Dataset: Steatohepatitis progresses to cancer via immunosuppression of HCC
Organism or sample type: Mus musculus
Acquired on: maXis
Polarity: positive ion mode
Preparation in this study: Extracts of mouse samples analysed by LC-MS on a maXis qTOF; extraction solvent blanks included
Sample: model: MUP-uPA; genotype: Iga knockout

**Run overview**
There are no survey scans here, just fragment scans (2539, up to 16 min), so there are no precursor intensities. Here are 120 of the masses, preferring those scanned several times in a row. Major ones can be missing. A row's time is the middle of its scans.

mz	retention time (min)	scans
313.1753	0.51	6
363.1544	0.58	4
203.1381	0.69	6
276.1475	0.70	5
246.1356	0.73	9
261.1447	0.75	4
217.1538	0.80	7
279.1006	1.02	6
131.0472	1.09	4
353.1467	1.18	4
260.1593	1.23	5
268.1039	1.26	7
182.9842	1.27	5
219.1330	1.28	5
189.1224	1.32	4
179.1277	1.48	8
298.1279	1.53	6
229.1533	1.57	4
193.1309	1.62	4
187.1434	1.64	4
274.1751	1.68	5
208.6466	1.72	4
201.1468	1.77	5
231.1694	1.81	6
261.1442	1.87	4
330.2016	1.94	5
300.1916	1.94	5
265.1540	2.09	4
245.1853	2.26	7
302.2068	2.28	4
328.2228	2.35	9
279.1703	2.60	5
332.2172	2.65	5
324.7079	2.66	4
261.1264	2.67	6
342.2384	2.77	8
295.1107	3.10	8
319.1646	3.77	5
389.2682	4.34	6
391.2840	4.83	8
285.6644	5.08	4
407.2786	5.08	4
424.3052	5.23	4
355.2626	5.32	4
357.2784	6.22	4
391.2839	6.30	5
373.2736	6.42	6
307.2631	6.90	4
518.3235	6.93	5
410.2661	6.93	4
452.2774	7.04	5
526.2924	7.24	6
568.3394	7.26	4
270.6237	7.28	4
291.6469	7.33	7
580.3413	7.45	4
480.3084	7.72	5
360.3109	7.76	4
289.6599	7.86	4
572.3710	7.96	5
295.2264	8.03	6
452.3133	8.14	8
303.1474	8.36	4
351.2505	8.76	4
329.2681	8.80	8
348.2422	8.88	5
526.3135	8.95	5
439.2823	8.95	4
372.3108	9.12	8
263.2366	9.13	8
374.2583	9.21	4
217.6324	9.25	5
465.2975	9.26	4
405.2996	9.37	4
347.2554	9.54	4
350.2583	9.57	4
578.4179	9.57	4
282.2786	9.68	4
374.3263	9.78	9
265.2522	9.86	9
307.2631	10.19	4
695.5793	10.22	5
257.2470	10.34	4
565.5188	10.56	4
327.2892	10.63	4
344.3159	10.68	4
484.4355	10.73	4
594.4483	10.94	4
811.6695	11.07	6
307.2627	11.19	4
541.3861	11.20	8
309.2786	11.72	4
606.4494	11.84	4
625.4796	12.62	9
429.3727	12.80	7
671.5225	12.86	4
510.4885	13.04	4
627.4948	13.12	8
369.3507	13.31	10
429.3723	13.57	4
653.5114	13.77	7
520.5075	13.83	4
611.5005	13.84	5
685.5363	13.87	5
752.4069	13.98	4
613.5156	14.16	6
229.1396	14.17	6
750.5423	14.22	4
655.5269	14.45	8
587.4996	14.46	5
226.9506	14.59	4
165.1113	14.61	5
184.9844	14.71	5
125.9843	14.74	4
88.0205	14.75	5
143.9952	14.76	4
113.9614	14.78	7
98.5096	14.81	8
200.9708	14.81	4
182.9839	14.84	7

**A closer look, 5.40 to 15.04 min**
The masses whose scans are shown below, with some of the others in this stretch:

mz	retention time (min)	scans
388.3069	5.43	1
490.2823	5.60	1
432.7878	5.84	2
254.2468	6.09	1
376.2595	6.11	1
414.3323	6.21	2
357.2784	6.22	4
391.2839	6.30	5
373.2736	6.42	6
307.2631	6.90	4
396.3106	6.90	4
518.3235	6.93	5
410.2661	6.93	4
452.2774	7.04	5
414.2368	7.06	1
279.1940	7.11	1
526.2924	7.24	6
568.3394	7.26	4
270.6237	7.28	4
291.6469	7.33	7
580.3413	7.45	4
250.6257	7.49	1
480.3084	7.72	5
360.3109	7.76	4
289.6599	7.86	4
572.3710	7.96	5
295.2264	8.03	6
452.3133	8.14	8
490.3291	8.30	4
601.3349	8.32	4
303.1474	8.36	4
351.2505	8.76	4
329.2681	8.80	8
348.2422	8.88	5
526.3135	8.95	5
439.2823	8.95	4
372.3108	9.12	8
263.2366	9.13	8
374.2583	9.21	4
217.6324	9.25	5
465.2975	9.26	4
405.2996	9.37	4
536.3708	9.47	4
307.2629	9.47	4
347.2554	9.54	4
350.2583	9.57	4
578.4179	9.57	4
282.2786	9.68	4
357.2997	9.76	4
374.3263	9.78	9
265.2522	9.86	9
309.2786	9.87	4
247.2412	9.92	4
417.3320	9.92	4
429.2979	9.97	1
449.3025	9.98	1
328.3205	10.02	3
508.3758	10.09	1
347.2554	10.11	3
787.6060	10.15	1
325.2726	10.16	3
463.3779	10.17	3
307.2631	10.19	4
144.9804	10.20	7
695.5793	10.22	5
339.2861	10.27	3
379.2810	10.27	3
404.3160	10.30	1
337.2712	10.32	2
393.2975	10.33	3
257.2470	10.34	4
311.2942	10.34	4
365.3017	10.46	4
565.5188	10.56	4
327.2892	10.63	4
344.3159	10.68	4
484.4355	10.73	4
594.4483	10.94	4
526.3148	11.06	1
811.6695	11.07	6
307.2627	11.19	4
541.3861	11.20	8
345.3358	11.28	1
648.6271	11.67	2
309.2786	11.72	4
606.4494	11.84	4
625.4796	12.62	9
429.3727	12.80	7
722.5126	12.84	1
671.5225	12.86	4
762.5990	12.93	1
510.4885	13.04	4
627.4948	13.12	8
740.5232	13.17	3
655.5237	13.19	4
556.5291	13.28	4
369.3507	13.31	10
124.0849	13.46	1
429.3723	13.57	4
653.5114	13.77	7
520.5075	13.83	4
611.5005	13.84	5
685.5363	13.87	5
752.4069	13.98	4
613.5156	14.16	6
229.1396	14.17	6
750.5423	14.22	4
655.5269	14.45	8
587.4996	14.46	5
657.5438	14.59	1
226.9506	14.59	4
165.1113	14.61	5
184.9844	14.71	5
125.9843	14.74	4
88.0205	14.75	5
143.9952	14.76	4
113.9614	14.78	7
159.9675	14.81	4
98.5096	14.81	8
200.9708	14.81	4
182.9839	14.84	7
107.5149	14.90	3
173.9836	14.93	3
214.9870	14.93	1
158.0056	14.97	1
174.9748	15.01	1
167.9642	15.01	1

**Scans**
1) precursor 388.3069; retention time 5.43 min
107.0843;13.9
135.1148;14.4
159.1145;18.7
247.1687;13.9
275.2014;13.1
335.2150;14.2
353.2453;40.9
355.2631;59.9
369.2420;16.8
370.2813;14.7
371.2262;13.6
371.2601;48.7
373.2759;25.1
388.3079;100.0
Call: Small ions: 107.0843 C8H11+. No confident formula. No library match.

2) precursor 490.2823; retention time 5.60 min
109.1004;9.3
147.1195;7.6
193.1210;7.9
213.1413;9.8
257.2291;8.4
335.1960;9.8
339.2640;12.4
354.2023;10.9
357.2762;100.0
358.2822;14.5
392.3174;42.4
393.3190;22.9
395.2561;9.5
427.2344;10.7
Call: Assigned product ions: 257.2291 C16H33S+, 193.1210 C12H17O2+, 109.1004 C8H13+. Best ion formula, uncertain: C24H44NO7S+.

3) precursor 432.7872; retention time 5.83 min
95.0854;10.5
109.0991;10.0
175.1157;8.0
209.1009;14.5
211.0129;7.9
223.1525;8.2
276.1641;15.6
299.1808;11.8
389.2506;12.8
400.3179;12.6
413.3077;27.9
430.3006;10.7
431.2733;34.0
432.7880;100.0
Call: Small ions: 95.0854 C7H11+. No confident formula. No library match.

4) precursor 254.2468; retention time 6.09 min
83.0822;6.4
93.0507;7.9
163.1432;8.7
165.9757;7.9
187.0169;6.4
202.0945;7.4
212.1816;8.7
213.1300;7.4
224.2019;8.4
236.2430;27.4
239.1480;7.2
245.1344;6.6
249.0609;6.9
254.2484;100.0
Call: No confident formula. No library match.

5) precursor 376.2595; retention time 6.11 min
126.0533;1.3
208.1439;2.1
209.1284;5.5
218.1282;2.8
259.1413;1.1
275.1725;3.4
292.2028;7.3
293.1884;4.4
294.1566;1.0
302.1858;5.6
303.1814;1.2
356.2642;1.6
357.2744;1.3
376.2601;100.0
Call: Formula candidates: C19H39NO4P+ 0.19. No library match.

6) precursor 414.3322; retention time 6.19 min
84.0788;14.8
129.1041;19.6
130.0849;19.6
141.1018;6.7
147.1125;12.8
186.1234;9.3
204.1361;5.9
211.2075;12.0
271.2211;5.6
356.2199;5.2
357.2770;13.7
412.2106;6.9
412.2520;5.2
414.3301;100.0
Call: Peaks explained: 186.1234 C8H16N3O2+, 147.1125 C6H15N2O2+, 130.0849 C6H12NO2+. Best ion formula, uncertain: C22H44N3O4+.

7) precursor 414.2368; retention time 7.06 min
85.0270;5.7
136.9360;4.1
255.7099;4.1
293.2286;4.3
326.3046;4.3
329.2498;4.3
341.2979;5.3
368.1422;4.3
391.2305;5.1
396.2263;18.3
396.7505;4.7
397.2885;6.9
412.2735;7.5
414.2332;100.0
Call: No confident formula. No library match.

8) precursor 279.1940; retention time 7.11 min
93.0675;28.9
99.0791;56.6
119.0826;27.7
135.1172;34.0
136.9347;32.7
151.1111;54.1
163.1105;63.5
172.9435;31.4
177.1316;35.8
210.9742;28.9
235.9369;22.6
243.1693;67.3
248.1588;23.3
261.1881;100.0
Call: Small ions: 151.1111 C10H15O+. No confident formula. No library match.

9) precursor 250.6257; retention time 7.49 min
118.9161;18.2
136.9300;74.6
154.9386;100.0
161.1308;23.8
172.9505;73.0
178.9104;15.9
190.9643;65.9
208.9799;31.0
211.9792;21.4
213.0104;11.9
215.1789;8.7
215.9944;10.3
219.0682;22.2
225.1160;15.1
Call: Reads as inorganic or metal-containing ion.

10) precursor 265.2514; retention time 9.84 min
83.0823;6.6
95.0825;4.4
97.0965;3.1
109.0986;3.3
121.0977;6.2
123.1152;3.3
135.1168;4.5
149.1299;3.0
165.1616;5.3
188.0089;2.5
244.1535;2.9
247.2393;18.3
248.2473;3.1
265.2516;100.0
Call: Neutral losses: H2O to 247.2393. Assigned product ions: 247.2393 C18H31+, 135.1168 C10H15+, 123.1152 C9H15+. The ion is C18H33O+. Possibly formed in the source.

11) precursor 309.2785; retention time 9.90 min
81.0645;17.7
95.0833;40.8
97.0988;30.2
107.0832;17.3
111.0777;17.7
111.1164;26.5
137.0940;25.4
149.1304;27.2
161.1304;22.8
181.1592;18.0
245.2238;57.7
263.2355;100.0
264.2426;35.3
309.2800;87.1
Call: Neutral losses: C2H6O to 263.2355. Small ions: 111.1164 C8H15+. No confident formula. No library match.

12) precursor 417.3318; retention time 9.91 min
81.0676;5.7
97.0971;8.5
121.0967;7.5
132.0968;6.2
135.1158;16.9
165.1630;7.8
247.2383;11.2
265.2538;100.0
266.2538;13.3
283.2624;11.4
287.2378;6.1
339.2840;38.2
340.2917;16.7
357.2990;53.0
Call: Neutral losses: C6H6 to 339.2840. Small ions: 165.1630 C12H21+, 135.1158 C10H15+, 121.0967 C4H13N2O2+. No confident formula. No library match.

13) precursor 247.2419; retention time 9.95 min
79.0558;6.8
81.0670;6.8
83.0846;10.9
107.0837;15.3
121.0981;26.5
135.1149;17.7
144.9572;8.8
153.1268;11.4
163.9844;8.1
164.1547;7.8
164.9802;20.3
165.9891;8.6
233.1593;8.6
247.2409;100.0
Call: Best ion formula, uncertain: C18H31+.

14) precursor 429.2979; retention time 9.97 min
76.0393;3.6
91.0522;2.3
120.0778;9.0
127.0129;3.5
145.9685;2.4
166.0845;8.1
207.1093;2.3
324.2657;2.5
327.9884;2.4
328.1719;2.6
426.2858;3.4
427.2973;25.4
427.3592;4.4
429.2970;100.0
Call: Best ion formula, uncertain: C25H42NaO4+. Another ion of the same compound would help confirm this.

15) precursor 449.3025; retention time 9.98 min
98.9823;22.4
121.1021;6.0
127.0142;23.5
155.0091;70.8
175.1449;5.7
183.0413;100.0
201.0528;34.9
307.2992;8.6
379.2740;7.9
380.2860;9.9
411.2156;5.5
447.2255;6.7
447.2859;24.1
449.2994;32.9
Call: Best ion formula, uncertain: C23H46O6P+.
Ranked candidates for C23H45O6P [M+H]+: CCCCCCCCC=CCCCCCCCC1OCC(COP(=O)(OC)OC)O1 (0.22); something else (0.78)

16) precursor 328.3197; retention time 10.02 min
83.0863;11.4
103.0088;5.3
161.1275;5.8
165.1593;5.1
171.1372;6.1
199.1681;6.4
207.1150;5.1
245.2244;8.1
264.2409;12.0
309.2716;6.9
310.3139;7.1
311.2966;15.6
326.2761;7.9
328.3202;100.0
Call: Assigned product ions: 199.1681 C12H23O2+, 171.1372 C10H19O2+. Best ion formula, uncertain: C20H42NO2+.

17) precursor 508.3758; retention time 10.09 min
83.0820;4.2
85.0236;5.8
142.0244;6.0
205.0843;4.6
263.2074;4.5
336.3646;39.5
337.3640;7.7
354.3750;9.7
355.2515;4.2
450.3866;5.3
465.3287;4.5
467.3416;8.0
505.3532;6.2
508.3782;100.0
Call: No confident formula. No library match.

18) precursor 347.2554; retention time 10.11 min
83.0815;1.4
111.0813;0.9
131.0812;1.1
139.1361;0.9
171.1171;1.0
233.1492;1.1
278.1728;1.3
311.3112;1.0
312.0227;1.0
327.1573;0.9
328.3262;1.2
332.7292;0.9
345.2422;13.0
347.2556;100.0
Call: The ion is C20H36NaO3+. Another ion of the same compound would help confirm this.

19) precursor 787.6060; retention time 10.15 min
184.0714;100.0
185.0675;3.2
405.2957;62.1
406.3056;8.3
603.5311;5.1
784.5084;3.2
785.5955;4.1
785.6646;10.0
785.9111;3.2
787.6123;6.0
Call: Best ion formula, uncertain: C44H85NO8P+. The selected precursor is its M+1 isotope peak.

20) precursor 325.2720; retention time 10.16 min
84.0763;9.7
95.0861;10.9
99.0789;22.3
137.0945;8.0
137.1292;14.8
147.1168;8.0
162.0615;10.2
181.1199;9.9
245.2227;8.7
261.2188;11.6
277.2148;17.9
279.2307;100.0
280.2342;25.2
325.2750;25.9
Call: Assigned ions: 279.2307 C18H31O2+, 277.2148 C18H29O2+, 261.2188 C18H29O+, 99.0789 C6H11O+. Best ion formula, uncertain: C20H37O3+.

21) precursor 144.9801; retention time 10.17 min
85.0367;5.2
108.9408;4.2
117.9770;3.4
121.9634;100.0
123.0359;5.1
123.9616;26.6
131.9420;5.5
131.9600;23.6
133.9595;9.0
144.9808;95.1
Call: Reads as inorganic or metal-containing ion.

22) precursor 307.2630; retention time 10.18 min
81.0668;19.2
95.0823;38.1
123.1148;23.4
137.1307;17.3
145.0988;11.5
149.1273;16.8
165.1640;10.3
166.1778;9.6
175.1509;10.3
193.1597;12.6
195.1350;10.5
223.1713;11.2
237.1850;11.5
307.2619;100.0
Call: The ion is C20H35O2+.

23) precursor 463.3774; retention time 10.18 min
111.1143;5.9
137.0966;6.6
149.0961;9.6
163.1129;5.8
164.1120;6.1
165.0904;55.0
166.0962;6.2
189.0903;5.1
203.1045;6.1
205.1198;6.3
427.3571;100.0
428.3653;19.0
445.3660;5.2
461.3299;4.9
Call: Best ion formula, uncertain: C29H51O4+. This scan alone may not settle the call.

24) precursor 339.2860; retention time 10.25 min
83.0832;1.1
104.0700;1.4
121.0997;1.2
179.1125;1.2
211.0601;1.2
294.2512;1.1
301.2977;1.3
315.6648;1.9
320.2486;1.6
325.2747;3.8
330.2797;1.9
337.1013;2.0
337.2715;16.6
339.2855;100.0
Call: Best ion formula, uncertain: C19H40NaO3+. Another ion of the same compound would help confirm this.

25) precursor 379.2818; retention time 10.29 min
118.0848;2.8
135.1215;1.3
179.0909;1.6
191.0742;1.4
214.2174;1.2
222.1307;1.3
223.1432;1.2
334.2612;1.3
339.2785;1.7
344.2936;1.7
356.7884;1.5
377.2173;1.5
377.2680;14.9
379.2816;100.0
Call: The ion is C21H40NaO4+. Another ion of the same compound would help confirm this.

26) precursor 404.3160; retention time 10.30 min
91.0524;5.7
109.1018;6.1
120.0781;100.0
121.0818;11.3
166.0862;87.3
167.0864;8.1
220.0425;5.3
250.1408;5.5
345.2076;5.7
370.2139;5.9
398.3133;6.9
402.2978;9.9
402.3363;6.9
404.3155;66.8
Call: The ion is C25H42NO3+. This scan alone may not settle the call.

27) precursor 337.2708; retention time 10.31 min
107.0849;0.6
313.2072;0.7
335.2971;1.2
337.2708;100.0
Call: Best ion formula, uncertain: C19H38NaO3+. Another ion of the same compound would help confirm this.

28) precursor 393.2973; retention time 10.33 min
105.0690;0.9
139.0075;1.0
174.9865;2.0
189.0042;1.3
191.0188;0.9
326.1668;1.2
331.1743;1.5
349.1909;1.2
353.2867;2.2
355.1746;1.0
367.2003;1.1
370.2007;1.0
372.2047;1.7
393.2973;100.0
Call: The ion is C22H42NaO4+. Another ion of the same compound would help confirm this.

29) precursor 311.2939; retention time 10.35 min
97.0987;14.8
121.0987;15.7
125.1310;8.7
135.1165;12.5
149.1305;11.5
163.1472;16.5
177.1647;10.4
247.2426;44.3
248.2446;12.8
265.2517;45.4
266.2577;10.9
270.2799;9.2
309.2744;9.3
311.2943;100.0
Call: Neutral losses: C2H6O to 265.2517. Assigned product ions: 265.2517 C18H33O+, 163.1472 C12H19+, 135.1165 C10H15+, 125.1310 C9H17+. Likely formula C20H38O2 ([M+H]+, ion C20H39O2+).

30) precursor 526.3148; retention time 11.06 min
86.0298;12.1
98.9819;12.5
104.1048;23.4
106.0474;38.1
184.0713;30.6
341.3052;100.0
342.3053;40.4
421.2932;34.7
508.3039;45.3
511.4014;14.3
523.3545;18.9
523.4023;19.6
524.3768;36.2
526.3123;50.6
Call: Best ion formula, uncertain: C24H49NO9P+.

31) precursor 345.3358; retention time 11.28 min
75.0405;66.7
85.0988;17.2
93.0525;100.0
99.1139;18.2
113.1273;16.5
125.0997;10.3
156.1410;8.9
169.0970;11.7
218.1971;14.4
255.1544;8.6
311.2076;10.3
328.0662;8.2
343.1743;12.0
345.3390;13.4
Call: The ion is C21H45O3+. Much of the strong signal is not assigned to this ion.

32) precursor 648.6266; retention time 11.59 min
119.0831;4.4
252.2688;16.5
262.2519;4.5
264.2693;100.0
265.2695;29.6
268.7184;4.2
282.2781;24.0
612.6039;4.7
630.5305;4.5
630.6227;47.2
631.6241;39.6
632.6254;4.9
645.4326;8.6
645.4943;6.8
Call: The ion is C42H82NO3+. This scan alone may not settle the call.

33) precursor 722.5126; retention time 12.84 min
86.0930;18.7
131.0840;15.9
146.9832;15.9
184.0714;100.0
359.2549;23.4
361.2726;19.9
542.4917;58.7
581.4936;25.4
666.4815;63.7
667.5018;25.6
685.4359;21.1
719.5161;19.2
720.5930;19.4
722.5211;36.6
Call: Assigned ions: 667.5018 C39H72O6P+, 666.4815 C38H69NO6P+, 542.4917 C36H64NO2+, 184.0714 C5H15NO4P+. Best ion formula, uncertain: C41H73NO7P+. Likely class: Glycerophospholipids.

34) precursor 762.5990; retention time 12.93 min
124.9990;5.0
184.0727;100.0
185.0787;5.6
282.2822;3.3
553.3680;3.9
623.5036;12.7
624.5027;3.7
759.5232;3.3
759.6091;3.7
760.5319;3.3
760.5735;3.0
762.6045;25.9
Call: Peaks explained: 184.0727 C5H15NO4P+, 124.9990 C2H6O4P+. PC 34:0, C42H84NO8P, [M+H]+; phosphatidylcholine by its class-specific fragments. Sum composition; the individual chains are not resolved.

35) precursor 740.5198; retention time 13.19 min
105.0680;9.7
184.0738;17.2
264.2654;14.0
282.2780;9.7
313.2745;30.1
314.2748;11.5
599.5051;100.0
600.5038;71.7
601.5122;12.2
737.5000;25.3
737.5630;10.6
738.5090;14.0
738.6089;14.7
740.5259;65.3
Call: No confident formula. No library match.

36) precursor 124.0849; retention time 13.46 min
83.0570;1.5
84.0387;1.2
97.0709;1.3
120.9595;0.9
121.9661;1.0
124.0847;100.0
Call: Best ion formula, uncertain: C4H11N3Na+. This scan alone may not settle the call.

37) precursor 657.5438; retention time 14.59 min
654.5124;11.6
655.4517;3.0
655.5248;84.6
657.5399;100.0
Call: Best ion formula, uncertain: C40H74NaO5+. This scan alone may not settle the call.

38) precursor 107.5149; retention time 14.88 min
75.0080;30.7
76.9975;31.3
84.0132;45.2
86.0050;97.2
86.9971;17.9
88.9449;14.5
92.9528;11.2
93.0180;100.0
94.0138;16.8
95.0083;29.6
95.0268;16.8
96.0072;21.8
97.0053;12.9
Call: No confident formula. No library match.

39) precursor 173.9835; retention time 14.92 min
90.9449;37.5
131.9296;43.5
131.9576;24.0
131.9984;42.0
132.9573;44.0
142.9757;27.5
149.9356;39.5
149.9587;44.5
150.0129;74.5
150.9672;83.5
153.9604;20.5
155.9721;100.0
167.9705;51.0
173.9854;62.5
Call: Reads as inorganic or metal-containing ion.

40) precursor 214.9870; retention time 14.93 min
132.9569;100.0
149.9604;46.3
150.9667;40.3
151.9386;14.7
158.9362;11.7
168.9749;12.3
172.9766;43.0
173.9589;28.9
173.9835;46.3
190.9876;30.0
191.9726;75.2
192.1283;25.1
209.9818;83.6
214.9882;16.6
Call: Reads as inorganic or metal-containing ion.

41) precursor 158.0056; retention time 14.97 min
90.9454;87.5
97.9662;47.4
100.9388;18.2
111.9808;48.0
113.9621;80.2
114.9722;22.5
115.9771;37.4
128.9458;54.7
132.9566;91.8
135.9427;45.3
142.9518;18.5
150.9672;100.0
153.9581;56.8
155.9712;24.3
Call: Reads as inorganic or metal-containing ion.

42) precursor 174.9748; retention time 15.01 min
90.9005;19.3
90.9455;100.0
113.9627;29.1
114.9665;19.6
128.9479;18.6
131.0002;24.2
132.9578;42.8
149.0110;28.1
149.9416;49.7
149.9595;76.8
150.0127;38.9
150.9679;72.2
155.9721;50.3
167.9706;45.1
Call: Reads as inorganic or metal-containing ion.

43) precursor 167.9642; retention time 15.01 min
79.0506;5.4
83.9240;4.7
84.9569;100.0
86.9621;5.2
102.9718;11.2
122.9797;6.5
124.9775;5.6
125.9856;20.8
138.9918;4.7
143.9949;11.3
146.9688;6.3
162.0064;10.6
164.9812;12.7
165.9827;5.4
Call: Reads as inorganic or metal-containing ion.

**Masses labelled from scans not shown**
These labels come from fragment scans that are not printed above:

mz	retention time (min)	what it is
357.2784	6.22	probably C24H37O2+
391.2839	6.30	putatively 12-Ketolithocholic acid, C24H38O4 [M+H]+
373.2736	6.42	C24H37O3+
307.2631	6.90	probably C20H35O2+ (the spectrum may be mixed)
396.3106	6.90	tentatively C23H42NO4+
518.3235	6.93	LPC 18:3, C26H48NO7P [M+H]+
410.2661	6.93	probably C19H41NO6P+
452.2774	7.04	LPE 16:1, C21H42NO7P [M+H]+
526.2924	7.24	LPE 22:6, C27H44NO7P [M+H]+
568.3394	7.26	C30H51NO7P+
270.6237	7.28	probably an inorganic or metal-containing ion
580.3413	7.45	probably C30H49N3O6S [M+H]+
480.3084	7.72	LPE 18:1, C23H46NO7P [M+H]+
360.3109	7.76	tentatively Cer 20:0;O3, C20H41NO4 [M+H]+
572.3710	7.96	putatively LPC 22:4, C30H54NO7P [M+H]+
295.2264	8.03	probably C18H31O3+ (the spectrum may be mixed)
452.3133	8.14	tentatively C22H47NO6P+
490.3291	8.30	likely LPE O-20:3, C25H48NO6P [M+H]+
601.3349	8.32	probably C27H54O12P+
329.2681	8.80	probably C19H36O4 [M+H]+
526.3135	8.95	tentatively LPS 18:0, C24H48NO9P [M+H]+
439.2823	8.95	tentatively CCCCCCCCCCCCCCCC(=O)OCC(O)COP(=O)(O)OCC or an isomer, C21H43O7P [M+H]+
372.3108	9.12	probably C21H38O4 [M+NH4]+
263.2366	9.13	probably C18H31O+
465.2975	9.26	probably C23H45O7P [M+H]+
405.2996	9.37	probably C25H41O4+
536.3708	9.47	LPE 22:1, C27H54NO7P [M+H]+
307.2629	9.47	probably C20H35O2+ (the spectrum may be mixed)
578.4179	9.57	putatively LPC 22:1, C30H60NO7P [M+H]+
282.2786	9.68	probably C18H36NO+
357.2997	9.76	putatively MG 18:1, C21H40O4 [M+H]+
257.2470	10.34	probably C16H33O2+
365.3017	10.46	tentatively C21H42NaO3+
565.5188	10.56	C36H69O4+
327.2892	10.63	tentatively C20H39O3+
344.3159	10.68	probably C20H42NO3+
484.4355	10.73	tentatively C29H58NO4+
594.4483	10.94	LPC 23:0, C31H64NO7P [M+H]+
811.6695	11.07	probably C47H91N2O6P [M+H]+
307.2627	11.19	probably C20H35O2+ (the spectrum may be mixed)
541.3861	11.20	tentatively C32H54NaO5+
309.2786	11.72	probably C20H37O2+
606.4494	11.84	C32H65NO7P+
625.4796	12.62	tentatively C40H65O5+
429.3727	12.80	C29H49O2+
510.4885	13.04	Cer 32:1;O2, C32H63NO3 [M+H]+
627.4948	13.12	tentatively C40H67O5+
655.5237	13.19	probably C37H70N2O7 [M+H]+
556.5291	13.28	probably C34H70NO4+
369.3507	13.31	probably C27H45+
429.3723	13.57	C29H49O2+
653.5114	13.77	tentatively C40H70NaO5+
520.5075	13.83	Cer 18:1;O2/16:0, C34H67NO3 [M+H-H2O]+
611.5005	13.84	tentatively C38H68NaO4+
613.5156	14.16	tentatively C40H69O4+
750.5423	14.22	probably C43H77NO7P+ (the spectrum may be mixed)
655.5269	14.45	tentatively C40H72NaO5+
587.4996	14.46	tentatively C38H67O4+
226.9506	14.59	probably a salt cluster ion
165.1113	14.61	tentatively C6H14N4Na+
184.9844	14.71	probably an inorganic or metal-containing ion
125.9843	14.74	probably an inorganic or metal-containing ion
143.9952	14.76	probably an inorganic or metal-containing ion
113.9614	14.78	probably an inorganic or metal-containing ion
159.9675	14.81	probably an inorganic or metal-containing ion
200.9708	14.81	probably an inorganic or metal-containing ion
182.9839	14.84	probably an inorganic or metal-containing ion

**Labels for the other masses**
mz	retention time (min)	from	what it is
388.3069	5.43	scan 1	no label
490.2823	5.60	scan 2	tentatively C24H44NO7S+
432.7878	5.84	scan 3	no label
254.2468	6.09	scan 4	no label
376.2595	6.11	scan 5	no label
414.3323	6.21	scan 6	tentatively C22H44N3O4+
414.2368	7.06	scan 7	no label
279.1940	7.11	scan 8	no label
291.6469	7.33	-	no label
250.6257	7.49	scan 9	probably an inorganic or metal-containing ion
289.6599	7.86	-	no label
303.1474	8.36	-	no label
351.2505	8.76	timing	probably [M+Na]+ of the molecule that gives 329.2681 (C19H36O4)
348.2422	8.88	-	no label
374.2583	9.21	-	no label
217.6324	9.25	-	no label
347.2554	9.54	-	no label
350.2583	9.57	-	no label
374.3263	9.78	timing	probably [M+NH4]+ of the molecule that gives 357.2997 (putatively MG 18:1)
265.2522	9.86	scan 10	probably C18H33O+
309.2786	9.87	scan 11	no label
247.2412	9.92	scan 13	tentatively C18H31+
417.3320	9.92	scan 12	no label
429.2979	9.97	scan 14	tentatively C25H42NaO4+
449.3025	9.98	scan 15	tentatively C23H46O6P+
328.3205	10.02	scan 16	tentatively C20H42NO2+
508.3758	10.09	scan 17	no label
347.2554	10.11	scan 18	probably C20H36NaO3+
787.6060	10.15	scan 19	perhaps an isotope peak of C44H85NO8P+
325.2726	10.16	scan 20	tentatively C20H37O3+
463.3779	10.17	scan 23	tentatively C29H51O4+
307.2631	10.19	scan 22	probably C20H35O2+
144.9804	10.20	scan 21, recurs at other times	probably an inorganic or metal-containing ion (perhaps background, or a peak's tail)
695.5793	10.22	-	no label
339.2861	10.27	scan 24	tentatively C19H40NaO3+
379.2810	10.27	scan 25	probably C21H40NaO4+
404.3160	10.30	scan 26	probably C25H42NO3+
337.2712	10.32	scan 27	tentatively C19H38NaO3+
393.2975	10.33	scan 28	probably C22H42NaO4+
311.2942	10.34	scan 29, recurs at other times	probably C20H38O2 [M+H]+ (perhaps background, or a peak's tail)
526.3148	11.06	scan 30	tentatively C24H49NO9P+
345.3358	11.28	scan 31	probably C21H45O3+ (the spectrum may be mixed)
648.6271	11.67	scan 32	probably C42H82NO3+
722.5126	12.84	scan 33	tentatively C41H73NO7P+
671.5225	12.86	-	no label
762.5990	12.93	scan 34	PC 34:0, C42H84NO8P [M+H]+
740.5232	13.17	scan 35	no label
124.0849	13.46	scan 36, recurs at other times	tentatively C4H11N3Na+ (perhaps background, or a peak's tail)
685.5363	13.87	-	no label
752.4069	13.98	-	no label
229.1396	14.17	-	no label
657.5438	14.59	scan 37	tentatively C40H74NaO5+
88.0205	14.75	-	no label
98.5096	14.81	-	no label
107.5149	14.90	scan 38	no label
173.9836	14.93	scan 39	probably an inorganic or metal-containing ion
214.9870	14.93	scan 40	probably an inorganic or metal-containing ion
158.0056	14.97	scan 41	probably an inorganic or metal-containing ion
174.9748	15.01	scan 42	probably an inorganic or metal-containing ion
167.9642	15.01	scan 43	probably an inorganic or metal-containing ion

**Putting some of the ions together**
- At 8.80 min, 2 masses probably come from one molecule, C19H36O4: 329.2681 [M+H]+ and 351.2505 [M+Na]+.
- At 9.76 min, 2 masses probably come from one molecule, putatively MG 18:1 (C21H40O4): 357.2997 [M+H]+ and 374.3263 [M+NH4]+.